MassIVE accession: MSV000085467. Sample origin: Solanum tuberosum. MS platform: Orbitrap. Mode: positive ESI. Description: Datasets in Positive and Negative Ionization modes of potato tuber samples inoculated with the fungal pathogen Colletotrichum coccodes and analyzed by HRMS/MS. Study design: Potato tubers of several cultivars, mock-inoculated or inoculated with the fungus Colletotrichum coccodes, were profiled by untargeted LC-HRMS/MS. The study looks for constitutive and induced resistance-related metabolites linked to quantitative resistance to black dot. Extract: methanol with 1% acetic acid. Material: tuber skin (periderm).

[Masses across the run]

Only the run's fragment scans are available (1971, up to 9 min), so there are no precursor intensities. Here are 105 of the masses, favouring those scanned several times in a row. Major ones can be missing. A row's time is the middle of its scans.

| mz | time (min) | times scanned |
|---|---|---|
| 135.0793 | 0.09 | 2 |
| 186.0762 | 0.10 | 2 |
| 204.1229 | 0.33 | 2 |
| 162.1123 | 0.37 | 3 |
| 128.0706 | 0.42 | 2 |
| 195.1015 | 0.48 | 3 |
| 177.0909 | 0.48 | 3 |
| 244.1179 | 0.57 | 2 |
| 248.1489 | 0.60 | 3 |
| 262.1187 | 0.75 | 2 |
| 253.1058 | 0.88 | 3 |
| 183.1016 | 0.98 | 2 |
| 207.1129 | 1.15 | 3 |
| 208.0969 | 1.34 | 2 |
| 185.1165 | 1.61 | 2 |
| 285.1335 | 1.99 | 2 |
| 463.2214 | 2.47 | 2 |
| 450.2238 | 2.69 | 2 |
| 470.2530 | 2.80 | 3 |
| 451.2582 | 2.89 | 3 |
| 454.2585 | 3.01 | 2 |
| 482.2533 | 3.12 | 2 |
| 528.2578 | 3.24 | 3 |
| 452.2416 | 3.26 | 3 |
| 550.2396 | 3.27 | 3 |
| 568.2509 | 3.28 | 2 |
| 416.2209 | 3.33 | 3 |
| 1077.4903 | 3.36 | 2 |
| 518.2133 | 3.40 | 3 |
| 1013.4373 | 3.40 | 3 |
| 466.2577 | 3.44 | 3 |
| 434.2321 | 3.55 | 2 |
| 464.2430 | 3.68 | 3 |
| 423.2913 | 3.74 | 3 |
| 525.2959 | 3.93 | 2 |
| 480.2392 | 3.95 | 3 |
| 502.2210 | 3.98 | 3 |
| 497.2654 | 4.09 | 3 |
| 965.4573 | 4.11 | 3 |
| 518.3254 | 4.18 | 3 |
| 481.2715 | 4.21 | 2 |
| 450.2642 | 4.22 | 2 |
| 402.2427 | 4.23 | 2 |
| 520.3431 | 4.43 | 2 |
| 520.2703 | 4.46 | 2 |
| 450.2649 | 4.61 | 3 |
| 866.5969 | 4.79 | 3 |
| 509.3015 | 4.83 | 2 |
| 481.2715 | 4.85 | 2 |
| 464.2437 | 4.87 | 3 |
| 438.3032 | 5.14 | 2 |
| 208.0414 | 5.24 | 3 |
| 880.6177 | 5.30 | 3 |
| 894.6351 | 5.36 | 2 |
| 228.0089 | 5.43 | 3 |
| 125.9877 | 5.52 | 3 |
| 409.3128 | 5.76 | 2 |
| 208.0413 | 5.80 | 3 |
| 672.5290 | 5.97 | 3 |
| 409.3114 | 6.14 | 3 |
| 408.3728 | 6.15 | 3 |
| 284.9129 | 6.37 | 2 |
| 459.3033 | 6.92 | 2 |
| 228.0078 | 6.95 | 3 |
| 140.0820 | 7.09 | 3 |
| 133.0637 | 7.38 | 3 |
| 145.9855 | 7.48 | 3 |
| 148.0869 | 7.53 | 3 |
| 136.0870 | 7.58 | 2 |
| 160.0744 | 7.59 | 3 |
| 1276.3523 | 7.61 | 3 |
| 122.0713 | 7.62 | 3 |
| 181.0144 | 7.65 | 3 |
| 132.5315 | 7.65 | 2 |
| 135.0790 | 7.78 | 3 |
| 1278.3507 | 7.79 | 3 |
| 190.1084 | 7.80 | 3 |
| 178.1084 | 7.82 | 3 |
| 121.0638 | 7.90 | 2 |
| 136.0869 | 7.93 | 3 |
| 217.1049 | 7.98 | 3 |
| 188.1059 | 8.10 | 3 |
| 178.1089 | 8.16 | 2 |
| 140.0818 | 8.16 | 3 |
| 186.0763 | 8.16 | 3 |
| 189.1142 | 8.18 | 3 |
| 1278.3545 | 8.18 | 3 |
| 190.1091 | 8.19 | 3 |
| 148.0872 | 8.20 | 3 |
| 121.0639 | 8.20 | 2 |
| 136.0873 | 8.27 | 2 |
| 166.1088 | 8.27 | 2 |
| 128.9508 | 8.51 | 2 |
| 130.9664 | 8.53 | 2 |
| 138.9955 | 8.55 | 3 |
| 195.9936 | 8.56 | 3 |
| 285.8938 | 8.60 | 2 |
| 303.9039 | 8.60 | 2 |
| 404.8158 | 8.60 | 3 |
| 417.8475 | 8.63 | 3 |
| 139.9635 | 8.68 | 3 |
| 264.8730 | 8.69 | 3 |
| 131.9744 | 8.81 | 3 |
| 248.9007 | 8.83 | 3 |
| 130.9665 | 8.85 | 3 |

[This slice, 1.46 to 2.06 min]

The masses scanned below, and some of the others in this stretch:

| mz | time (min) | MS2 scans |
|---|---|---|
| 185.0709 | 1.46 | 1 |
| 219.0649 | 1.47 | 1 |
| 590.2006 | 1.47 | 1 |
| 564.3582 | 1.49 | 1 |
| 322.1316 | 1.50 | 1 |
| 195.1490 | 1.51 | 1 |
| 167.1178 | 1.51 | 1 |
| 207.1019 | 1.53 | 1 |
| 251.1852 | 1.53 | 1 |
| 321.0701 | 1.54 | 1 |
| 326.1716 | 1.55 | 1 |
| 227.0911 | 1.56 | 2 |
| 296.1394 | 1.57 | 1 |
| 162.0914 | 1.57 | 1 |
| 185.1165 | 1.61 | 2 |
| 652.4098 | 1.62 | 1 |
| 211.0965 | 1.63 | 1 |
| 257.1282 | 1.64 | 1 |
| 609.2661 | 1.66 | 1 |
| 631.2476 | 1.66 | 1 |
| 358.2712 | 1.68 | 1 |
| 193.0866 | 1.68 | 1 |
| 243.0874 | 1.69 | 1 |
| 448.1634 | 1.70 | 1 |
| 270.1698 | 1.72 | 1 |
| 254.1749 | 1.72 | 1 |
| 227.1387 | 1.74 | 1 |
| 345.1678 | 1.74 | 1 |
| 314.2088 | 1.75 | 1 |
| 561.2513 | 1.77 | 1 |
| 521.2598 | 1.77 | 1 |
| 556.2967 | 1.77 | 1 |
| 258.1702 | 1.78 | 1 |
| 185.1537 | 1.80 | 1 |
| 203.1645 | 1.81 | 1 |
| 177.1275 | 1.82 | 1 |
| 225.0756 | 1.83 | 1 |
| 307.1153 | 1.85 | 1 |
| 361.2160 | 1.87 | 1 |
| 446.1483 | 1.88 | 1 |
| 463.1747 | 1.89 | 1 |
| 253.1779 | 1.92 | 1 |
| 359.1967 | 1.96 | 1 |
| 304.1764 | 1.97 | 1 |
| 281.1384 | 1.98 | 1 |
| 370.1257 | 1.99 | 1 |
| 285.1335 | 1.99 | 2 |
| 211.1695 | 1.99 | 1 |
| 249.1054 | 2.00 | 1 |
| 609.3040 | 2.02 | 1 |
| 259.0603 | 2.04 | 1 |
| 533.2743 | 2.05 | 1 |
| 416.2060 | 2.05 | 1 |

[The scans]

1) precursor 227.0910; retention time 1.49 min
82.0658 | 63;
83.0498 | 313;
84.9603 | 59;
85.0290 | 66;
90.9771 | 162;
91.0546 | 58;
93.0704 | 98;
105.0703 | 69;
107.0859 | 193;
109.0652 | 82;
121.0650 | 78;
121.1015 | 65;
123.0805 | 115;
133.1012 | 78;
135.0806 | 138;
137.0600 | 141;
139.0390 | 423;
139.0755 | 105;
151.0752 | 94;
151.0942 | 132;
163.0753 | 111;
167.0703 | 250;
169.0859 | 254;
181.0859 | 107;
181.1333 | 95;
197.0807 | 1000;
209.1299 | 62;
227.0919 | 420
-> Ion C11H15O5+, likely [M+H]+ of C11H14O5; structure open. Likely class: Pyrans.
Peak assignments: 83.0498 C5H7O+ (C6H8O4 lost); 85.0290 C4H5O2+ (C7H10O3 lost); 91.0546 C7H7+ (C4H8O5 lost); 93.0704 C7H9+ (C4H6O5 lost); 105.0703 C8H9+ (C3H6O5 lost); 107.0859 C8H11+ (C3H4O5 lost); 109.0652 C7H9O+ (C4H6O4 lost); 121.0650 C8H9O+ (C3H6O4 lost); 121.1015 C9H13+ (C2H2O5 lost); 123.0805 C8H11O+ (C3H4O4 lost); 135.0806 C9H11O+ (C2H4O4 lost); 137.0600 C8H9O2+ (C3H6O3 lost); 139.0390 C7H7O3+ (C4H8O2 lost); 139.0755 C8H11O2+ (C3H4O3 lost); 151.0752 C9H11O2+ (C2H4O3 lost); 163.0753 C10H11O2+ (CH2O2 + H2O lost); 167.0703 C9H11O3+ (C2H4O2 lost); 169.0859 C9H13O3+ (C2H2O2 lost); 181.0859 C10H13O3+ (CH2O2 lost); 197.0807 C10H13O4+ (CH2O lost); 227.0919 C11H15O5+ precursor

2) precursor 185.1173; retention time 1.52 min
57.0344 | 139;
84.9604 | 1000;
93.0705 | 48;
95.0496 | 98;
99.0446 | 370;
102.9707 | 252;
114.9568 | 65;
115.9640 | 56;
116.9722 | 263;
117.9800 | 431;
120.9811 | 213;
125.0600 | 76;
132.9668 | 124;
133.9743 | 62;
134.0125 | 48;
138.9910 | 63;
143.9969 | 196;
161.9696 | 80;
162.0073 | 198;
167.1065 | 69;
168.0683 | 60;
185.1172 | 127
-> Ion formula probably C10H17O3+. The call may need more than this one scan. Some main peaks are unassigned, so the spectrum may be mixed.

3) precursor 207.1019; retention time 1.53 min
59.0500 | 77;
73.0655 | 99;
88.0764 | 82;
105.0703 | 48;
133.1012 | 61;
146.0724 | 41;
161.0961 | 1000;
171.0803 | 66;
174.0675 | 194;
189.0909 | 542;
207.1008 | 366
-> Ion C12H15O3+, likely [M+H]+ of C12H14O3; structure open.
Peak assignments: 59.0500 C3H7O+ (C9H8O2 lost); 73.0655 C4H9O+ (C8H6O2 lost); 105.0703 C8H9+ (C4H6O3 lost); 133.1012 C10H13+ (C2H2O3 lost); 161.0961 C11H13O+ (CH2O2 lost); 171.0803 C12H11O+ (2 H2O lost); 174.0675 C11H10O2+•; 189.0909 C12H13O2+ (H2O lost); 207.1008 C12H15O3+ precursor
Possible structures for C12H14O3 [M+H]+ (probability): Cc1cc(C)c2c(c1O)C(=O)OC(C)C2, p=8%; 8-methoxy-3,5-dimethyl-3,4-dihydroisochromen-1-one, COc1ccc(C)c2c1C(=O)OC(C)C2, p=4%; something else, p=88%

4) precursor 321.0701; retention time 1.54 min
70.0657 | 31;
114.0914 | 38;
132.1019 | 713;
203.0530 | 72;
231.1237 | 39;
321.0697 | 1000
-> Ion C13H18N2NaO2S2+, likely [M+Na]+ of C13H18N2O2S2; structure open. Likely class: Benzothiazoles. This ion alone may not settle the call.
Peak assignments: 70.0657 C4H8N+; 114.0914 C6H12NO+; 132.1019 C6H14NO2+ (C7H4NNaS2 lost); 321.0697 C13H18N2NaO2S2+ precursor

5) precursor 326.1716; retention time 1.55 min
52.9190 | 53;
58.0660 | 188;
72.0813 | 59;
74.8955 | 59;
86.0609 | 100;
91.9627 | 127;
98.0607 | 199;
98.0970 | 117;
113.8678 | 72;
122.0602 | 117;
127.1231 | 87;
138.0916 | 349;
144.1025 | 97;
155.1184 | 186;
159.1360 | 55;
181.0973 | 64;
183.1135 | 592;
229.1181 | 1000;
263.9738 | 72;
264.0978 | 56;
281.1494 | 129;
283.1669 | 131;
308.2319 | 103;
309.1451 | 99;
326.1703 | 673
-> C15H24N3O5+ fits the precursor's mass; [M+H]+ of C15H23N3O5. Structure not assigned.
Peak assignments: 58.0660 C3H8N+; 72.0813 C4H10N+; 86.0609 C4H8NO+; 98.0607 C5H8NO+; 98.0970 C6H12N+; 122.0602 C7H8NO+; 127.1231 C7H15N2+ (C8H9NO5 lost); 138.0916 C8H12NO+ (C7H12N2O4 lost); 144.1025 C7H14NO2+ (C8H10N2O3 lost); 155.1184 C8H15N2O+ (C7H9NO4 lost); 181.0973 C9H13N2O2+ (C6H11NO3 lost); 183.1135 C9H15N2O2+ (C6H9NO3 lost); 229.1181 C10H17N2O4+ (C5H7NO lost); 264.0978 C12H14N3O4+; 281.1494 C14H21N2O4+ (CH3NO lost); 283.1669 C14H23N2O4+ (HNCO lost); 309.1451 C15H21N2O5+ (NH3 lost); 326.1703 C15H24N3O5+ precursor

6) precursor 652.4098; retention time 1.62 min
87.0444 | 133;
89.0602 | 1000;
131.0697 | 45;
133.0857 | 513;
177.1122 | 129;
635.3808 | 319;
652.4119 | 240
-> Likely HO-PEG14-OH, OCCOCCOCCOCCOCCOCCOCCOCCOCCOCCOCCOCCOCCOCCO (C28H58O15, [M+NH4]+). Likely class: Organooxygen compounds.
Peak assignments: 87.0444 C4H7O2+; 89.0602 C4H9O2+ (piece *CCOCCO); 131.0697 C6H11O3+; 133.0857 C6H13O3+ (piece *CCOCCOCCO); 177.1122 C8H17O4+ (piece *CCOCCOCCOCCO); 652.4119 C28H62NO15+ precursor
Possible structures for C28H58O15 [M+NH4]+ (probability): HO-PEG14-OH, OCCOCCOCCOCCOCCOCCOCCOCCOCCOCCOCCOCCOCCOCCO, p=84%; something else, p=16%

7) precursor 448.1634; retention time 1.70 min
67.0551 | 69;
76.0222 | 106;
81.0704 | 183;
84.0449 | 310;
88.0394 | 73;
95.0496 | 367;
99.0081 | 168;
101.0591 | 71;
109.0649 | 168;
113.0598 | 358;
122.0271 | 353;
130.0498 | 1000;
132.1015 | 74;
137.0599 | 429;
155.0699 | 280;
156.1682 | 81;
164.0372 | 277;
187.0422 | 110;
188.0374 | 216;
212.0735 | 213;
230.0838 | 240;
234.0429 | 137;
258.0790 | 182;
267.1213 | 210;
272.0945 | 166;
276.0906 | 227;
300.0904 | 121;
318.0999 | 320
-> Ion formula probably C19H30NO9S+. Likely class: Carboxylic acids and derivatives.
Peak assignments: 67.0551 C5H7+; 76.0222 C2H6NS+; 81.0704 C6H9+; 84.0449 C4H6NO+; 88.0394 C3H6NO2+; 95.0496 C6H7O+; 99.0081 C4H3O3+; 101.0591 C5H9O2+; 109.0649 C7H9O+; 113.0598 C6H9O2+; 122.0271 C3H8NO2S+; 130.0498 C5H8NO3+; 132.1015 C6H14NO2+; 137.0599 C8H9O2+; 155.0699 C8H11O3+; 164.0372 C5H10NO3S+; 188.0374 C7H10NO3S+; 212.0735 C10H14NO2S+; 230.0838 C10H16NO3S+; 234.0429 C8H12NO5S+; 258.0790 C11H16NO4S+ (C8H14O5 lost); 267.1213 C18H19S+; 272.0945 C12H18NO4S+ (C7H12O5 lost); 276.0906 C11H18NO5S+ (C8H12O4 lost); 300.0904 C13H18NO5S+ (C6H12O4 lost)

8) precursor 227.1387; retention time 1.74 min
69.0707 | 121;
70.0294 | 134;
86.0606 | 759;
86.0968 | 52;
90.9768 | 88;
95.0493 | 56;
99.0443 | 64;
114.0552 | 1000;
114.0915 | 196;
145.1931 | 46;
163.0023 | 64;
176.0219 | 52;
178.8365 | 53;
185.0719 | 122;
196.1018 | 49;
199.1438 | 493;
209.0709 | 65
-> Ion C11H19N2O3+, likely [M+H]+ of C11H18N2O3; structure open. Likely class: Carboxylic acids and derivatives.
Peak assignments: 69.0707 C5H9+ (C6H10N2O3 lost); 70.0294 C3H4NO+ (C8H15NO2 lost); 86.0606 C4H8NO+ (C7H11NO2 lost); 86.0968 C5H12N+ (C6H7NO3 lost); 95.0493 C6H7O+ (C5H12N2O2 lost); 99.0443 C5H7O2+ (C6H12N2O lost); 114.0552 C5H8NO2+ (C6H11NO lost); 114.0915 C6H12NO+ (C5H7NO2 lost); 199.1438 C10H19N2O2+ (CO lost)
Possible structures for C11H18N2O3 [M+H]+ (probability): cyclo(L-Leu-L-4-Hyp), CC(C)CC1NC(=O)C2CC(O)CN2C1=O, p=11%; cyclo(2-Hydroxy-Pro-Leu), CC(C)CC1NC(=O)C2(O)CCCN2C1=O, p=7%; CCC(C)C1NC(=O)C2CC(O)CN2C1=O, p=5%; something else, p=77%

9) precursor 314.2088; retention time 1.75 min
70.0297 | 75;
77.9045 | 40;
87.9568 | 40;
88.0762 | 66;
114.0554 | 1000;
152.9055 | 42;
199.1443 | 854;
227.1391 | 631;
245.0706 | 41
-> Ion formula probably C15H28N3O4+.
Peak assignments: 70.0297 C3H4NO+; 88.0762 C4H10NO+; 114.0554 C5H8NO2+; 199.1443 C10H19N2O2+ (C5H9NO2 lost); 227.1391 C11H19N2O3+ (C4H9NO lost)
Possible structures for C15H27N3O4 [M+H]+ (probability): CC(=O)C(C)NC(=O)C(CC(C)C)NC(=O)N1CCOCC1, p=30%; something else, p=70%

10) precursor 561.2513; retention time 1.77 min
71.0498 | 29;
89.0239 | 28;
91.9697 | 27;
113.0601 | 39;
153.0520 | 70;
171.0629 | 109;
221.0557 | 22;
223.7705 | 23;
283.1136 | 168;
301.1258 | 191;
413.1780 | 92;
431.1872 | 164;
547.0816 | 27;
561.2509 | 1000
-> Ion C24H42NaO13+, likely [M+Na]+ of C24H42O13; structure open.
Peak assignments: 71.0498 C4H7O+; 89.0239 C3H5O3+; 113.0601 C6H9O2+; 153.0520 C6H10NaO3+; 171.0629 C6H12NaO4+; 283.1136 C21H15O+; 301.1258 C12H22NaO7+; 413.1780 C18H30NaO9+ (C6H12O4 lost); 561.2509 C24H42NaO13+ precursor
Possible structures for C24H42O13 [M+Na]+ (probability): CC1OC(OC2C(O)CC(OC3C(O)CC(OC4C(O)CC(O)OC4C)OC3C)OC2C)CC(O)C1O (in silico), p=8%; CC(O)CC(O)CC(=O)OC(CC(=O)OC(C)CC(O)CC(=O)OC(C)CC(O)CC(=O)O)CC(C)O, p=5%; CC1OC(OC2CC(OC3CC(OC4CC(O)OC(C)C4O)OC(C)C3O)OC(C)C2O)CC(O)C1O (in silico), p=5%; CC1OC(OC2C(O)CC(OC3C(O)CC(OC4CC(O)OC(C)C4O)OC3C)OC2C)CC(O)C1O (in silico), p=3%; something else, p=79%

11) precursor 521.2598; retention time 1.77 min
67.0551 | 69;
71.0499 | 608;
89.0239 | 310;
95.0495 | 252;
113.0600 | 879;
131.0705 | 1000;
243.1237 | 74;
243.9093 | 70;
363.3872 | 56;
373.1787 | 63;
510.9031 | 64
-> Ion formula probably C24H41O12+.
Peak assignments: 67.0551 C5H7+; 71.0499 C4H7O+; 89.0239 C3H5O3+; 95.0495 C6H7O+; 113.0600 C6H9O2+; 131.0705 C6H11O3+; 243.1237 C12H19O5+
Possible structures for C24H40O12 [M+H]+ (probability): COC1CC(OC2C(C)OC(OC3C(C)OC(O)CC3OC)CC2OC(C)=O)OC(C)C1OC(C)=O, p=17%; O=C1CCOCCCOCCC(=O)OCCCOC(=O)CCOCCCOCCC(=O)OCCCO1, p=7%; O=C1CCOCCC(=O)OCCCOCCCOC(=O)CCOCCC(=O)OCCCOCCCO1, p=4%; something else, p=72%

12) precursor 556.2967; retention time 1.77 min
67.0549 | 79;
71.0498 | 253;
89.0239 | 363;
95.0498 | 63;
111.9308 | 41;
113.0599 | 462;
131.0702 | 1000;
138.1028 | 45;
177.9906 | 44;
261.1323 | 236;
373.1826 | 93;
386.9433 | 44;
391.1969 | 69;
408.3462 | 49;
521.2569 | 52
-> Comes out with scan 10, and together they fit one molecule, C24H42O13, as [M+Na]+ there and [M+NH4]+ here. That would make the ion C24H46NO13+.
Peak assignments: 67.0549 C5H7+; 71.0498 C4H7O+; 89.0239 C3H5O3+; 95.0498 C6H7O+; 113.0599 C6H9O2+; 131.0702 C6H11O3+; 391.1969 C18H31O9+ (C6H15NO4 lost)

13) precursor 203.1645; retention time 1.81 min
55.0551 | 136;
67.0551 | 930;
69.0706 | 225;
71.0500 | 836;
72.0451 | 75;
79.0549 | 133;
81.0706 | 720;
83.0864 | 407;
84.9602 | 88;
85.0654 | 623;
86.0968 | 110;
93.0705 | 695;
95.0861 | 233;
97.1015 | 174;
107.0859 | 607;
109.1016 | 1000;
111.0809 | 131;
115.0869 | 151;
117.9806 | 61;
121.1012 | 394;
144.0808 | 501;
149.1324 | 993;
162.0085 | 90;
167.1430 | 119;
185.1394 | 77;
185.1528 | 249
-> Neutral losses: 2 H2O to 167.1430, 3 H2O to 149.1324. Low-mass fragments fit 97.1015 C7H13+, 85.0654 C5H9O+, 83.0864 C6H11+, 71.0500 C4H7O+, 69.0706 C5H9+, 55.0551 C4H7+. Formula: undetermined. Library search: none.

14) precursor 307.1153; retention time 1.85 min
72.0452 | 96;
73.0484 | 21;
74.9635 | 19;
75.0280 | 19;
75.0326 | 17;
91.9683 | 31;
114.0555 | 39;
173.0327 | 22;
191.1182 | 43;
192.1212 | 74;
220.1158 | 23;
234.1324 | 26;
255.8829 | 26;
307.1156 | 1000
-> Composition C14H20NaO6+; not identified further. This ion alone may not settle the call.

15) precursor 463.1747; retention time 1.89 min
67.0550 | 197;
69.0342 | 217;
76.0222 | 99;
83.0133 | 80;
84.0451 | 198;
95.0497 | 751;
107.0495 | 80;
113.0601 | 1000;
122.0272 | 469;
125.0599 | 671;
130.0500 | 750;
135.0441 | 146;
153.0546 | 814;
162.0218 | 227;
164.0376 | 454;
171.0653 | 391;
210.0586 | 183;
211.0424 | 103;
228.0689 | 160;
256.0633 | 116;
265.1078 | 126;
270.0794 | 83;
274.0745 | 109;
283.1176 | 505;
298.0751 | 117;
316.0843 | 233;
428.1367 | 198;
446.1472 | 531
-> Low-mass fragments fit 130.0500 C5H8NO3+, 84.0451 C4H6NO+, 83.0133 C4H3O2+, 69.0342 C4H5O+, 67.0550 C5H7+. Possible markers: 84.0451 (glutamate or glutamine fragment). Ranked ion formulas (unconfirmed): C19H31N2O9S+ 0.47. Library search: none.

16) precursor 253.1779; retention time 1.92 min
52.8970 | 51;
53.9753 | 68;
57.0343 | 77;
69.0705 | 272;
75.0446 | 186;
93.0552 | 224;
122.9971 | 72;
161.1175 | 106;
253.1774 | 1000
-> Low-mass fragments fit 93.0552 C3H9O3+, 75.0446 C3H7O2+, 69.0705 C5H9+, 57.0343 C3H5O+. Formula: undetermined. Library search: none.

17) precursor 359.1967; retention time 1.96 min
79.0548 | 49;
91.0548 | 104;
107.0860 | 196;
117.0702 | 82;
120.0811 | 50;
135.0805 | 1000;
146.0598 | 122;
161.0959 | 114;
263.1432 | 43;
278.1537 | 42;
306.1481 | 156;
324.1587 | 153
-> Ion C20H27N2O4+, likely [M+NH4]+ of C20H23NO4; structure open.
Peak assignments: 79.0548 C6H7+; 91.0548 C7H7+; 107.0860 C8H11+; 117.0702 C9H9+; 120.0811 C8H10N+; 135.0805 C9H11O+; 146.0598 C9H8NO+; 161.0959 C11H13O+ (C9H14N2O3 lost); 263.1432 C19H19O+; 278.1537 C19H20NO+; 306.1481 C20H20NO2+ (2 H2O + NH3 lost); 324.1587 C20H22NO3+ (H2O + NH3 lost)

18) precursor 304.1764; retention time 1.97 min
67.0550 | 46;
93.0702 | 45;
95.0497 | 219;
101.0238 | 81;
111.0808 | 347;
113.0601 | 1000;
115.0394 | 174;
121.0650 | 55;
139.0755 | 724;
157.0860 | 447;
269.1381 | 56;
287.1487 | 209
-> Ion formula probably C14H26NO6+.
Peak assignments: 67.0550 C5H7+; 93.0702 C7H9+; 95.0497 C6H7O+; 101.0238 C4H5O3+; 111.0808 C7H11O+ (C7H15NO5 lost); 113.0601 C6H9O2+ (C8H17NO4 lost); 115.0394 C5H7O3+ (C9H19NO3 lost); 121.0650 C8H9O+; 139.0755 C8H11O2+ (C6H15NO4 lost); 157.0860 C8H13O3+ (C6H13NO3 lost); 269.1381 C14H21O5+ (H2O + NH3 lost); 287.1487 C14H23O6+ (NH3 lost)

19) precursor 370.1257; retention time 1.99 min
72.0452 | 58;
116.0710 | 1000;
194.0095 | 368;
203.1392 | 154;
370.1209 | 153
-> Low-mass fragments fit 116.0710 C5H10NO2+, 72.0452 C3H6NO+. Ranked ion formulas (unconfirmed): C15H20N3O8+ 0.19. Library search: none.

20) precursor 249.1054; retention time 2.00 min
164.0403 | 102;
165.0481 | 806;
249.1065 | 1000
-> Ion C13H17N2OS+, likely [M+H]+ of C13H16N2OS; structure open.
Peak assignments: 164.0403 C8H8N2S+•; 165.0481 C8H9N2S+ (C5H8O lost); 249.1065 C13H17N2OS+ precursor

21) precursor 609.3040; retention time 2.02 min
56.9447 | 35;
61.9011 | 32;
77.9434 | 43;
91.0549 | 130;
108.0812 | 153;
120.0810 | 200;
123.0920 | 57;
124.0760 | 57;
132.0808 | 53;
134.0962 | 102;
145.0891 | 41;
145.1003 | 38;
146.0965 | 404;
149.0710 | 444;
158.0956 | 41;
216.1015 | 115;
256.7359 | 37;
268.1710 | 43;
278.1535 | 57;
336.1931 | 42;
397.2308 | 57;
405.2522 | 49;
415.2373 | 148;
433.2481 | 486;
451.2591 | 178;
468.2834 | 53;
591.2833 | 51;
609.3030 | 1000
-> Low-mass fragments fit 146.0965 C10H12N+, 134.0962 C9H12N+, 132.0808 C9H10N+, 123.0920 C7H11N2+, 120.0810 C8H10N+, 108.0812 C7H10N+, 91.0549 C7H7+. Possible markers: 120.0810 (phenylalanine immonium), 91.0549 (benzyl or tropylium). Formula: undetermined. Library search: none.

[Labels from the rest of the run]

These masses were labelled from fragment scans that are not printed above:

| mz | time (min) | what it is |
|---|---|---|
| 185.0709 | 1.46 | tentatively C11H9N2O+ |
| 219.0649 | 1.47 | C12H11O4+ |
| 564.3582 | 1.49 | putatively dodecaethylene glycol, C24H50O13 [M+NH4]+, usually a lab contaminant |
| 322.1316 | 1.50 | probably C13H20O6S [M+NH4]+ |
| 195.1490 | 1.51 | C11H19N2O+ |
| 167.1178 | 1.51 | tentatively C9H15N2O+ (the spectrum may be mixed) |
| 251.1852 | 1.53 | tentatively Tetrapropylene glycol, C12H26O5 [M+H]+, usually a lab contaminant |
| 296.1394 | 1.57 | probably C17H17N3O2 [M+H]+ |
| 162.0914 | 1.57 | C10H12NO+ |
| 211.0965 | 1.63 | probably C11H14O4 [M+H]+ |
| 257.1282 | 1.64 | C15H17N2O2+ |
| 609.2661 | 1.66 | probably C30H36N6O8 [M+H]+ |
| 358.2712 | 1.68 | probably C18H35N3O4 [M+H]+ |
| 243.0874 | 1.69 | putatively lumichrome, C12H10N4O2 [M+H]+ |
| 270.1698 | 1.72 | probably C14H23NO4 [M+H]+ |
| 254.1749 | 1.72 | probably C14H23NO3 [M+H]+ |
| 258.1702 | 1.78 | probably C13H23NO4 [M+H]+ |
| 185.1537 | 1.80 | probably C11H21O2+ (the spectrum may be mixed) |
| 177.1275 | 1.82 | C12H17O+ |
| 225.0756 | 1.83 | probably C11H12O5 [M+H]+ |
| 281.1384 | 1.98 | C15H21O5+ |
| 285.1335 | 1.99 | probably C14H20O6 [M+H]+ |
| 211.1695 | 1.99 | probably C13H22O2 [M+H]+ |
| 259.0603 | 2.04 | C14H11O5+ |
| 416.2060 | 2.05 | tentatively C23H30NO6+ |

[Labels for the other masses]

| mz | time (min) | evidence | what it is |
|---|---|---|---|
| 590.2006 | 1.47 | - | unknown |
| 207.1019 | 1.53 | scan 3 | probably C12H14O3 [M+H]+ |
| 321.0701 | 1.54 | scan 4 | probably C13H18N2O2S2 [M+Na]+ |
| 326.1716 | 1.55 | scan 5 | probably C15H23N3O5 [M+H]+ |
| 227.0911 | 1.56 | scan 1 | probably C11H14O5 [M+H]+ |
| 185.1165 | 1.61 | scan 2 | tentatively C10H17O3+ (the spectrum may be mixed) |
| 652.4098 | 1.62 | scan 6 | likely HO-PEG14-OH, C28H58O15 [M+NH4]+, usually a lab contaminant |
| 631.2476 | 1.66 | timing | probably [M+Na]+ of the molecule that gives 609.2661 (C30H36N6O8) |
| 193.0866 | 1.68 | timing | probably [M+H-H2O]+ of the molecule that gives 211.0965 (C11H14O4) |
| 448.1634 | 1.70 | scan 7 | tentatively C19H30NO9S+ |
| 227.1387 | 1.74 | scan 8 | probably C11H18N2O3 [M+H]+ |
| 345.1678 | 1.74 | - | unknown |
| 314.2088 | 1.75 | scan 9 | tentatively C15H28N3O4+ |
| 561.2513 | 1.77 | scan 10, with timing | probably [M+Na]+ of the molecule that gives 556.2967 (C24H42O13) |
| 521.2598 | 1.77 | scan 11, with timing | probably [M+H-H2O]+ of the molecule that gives 556.2967 (C24H42O13) |
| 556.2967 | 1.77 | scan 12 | probably C24H42O13 [M+NH4]+ |
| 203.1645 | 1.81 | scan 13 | unknown |
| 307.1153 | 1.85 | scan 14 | probably C14H20NaO6+ |
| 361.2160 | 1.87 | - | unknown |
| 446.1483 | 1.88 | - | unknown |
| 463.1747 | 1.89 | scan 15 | unknown |
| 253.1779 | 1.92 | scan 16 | unknown |
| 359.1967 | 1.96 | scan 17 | probably C20H23NO4 [M+NH4]+ |
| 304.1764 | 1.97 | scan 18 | tentatively C14H26NO6+ |
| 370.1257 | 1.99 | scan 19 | unknown |
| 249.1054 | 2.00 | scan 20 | probably C13H16N2OS [M+H]+ |
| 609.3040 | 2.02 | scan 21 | unknown |
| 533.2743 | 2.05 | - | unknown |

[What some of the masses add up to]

- At 1.63 min, 2 masses probably come from one molecule, C11H14O4: 211.0965 [M+H]+ and 193.0866 [M+H-H2O]+.
- At 1.66 min, 2 masses probably come from one molecule, C30H36N6O8: 609.2661 [M+H]+ and 631.2476 [M+Na]+.
- At 1.77 min, 3 masses probably come from one molecule, C24H42O13: 556.2967 [M+NH4]+, 561.2513 [M+Na]+ and 521.2598 [M+H-H2O]+.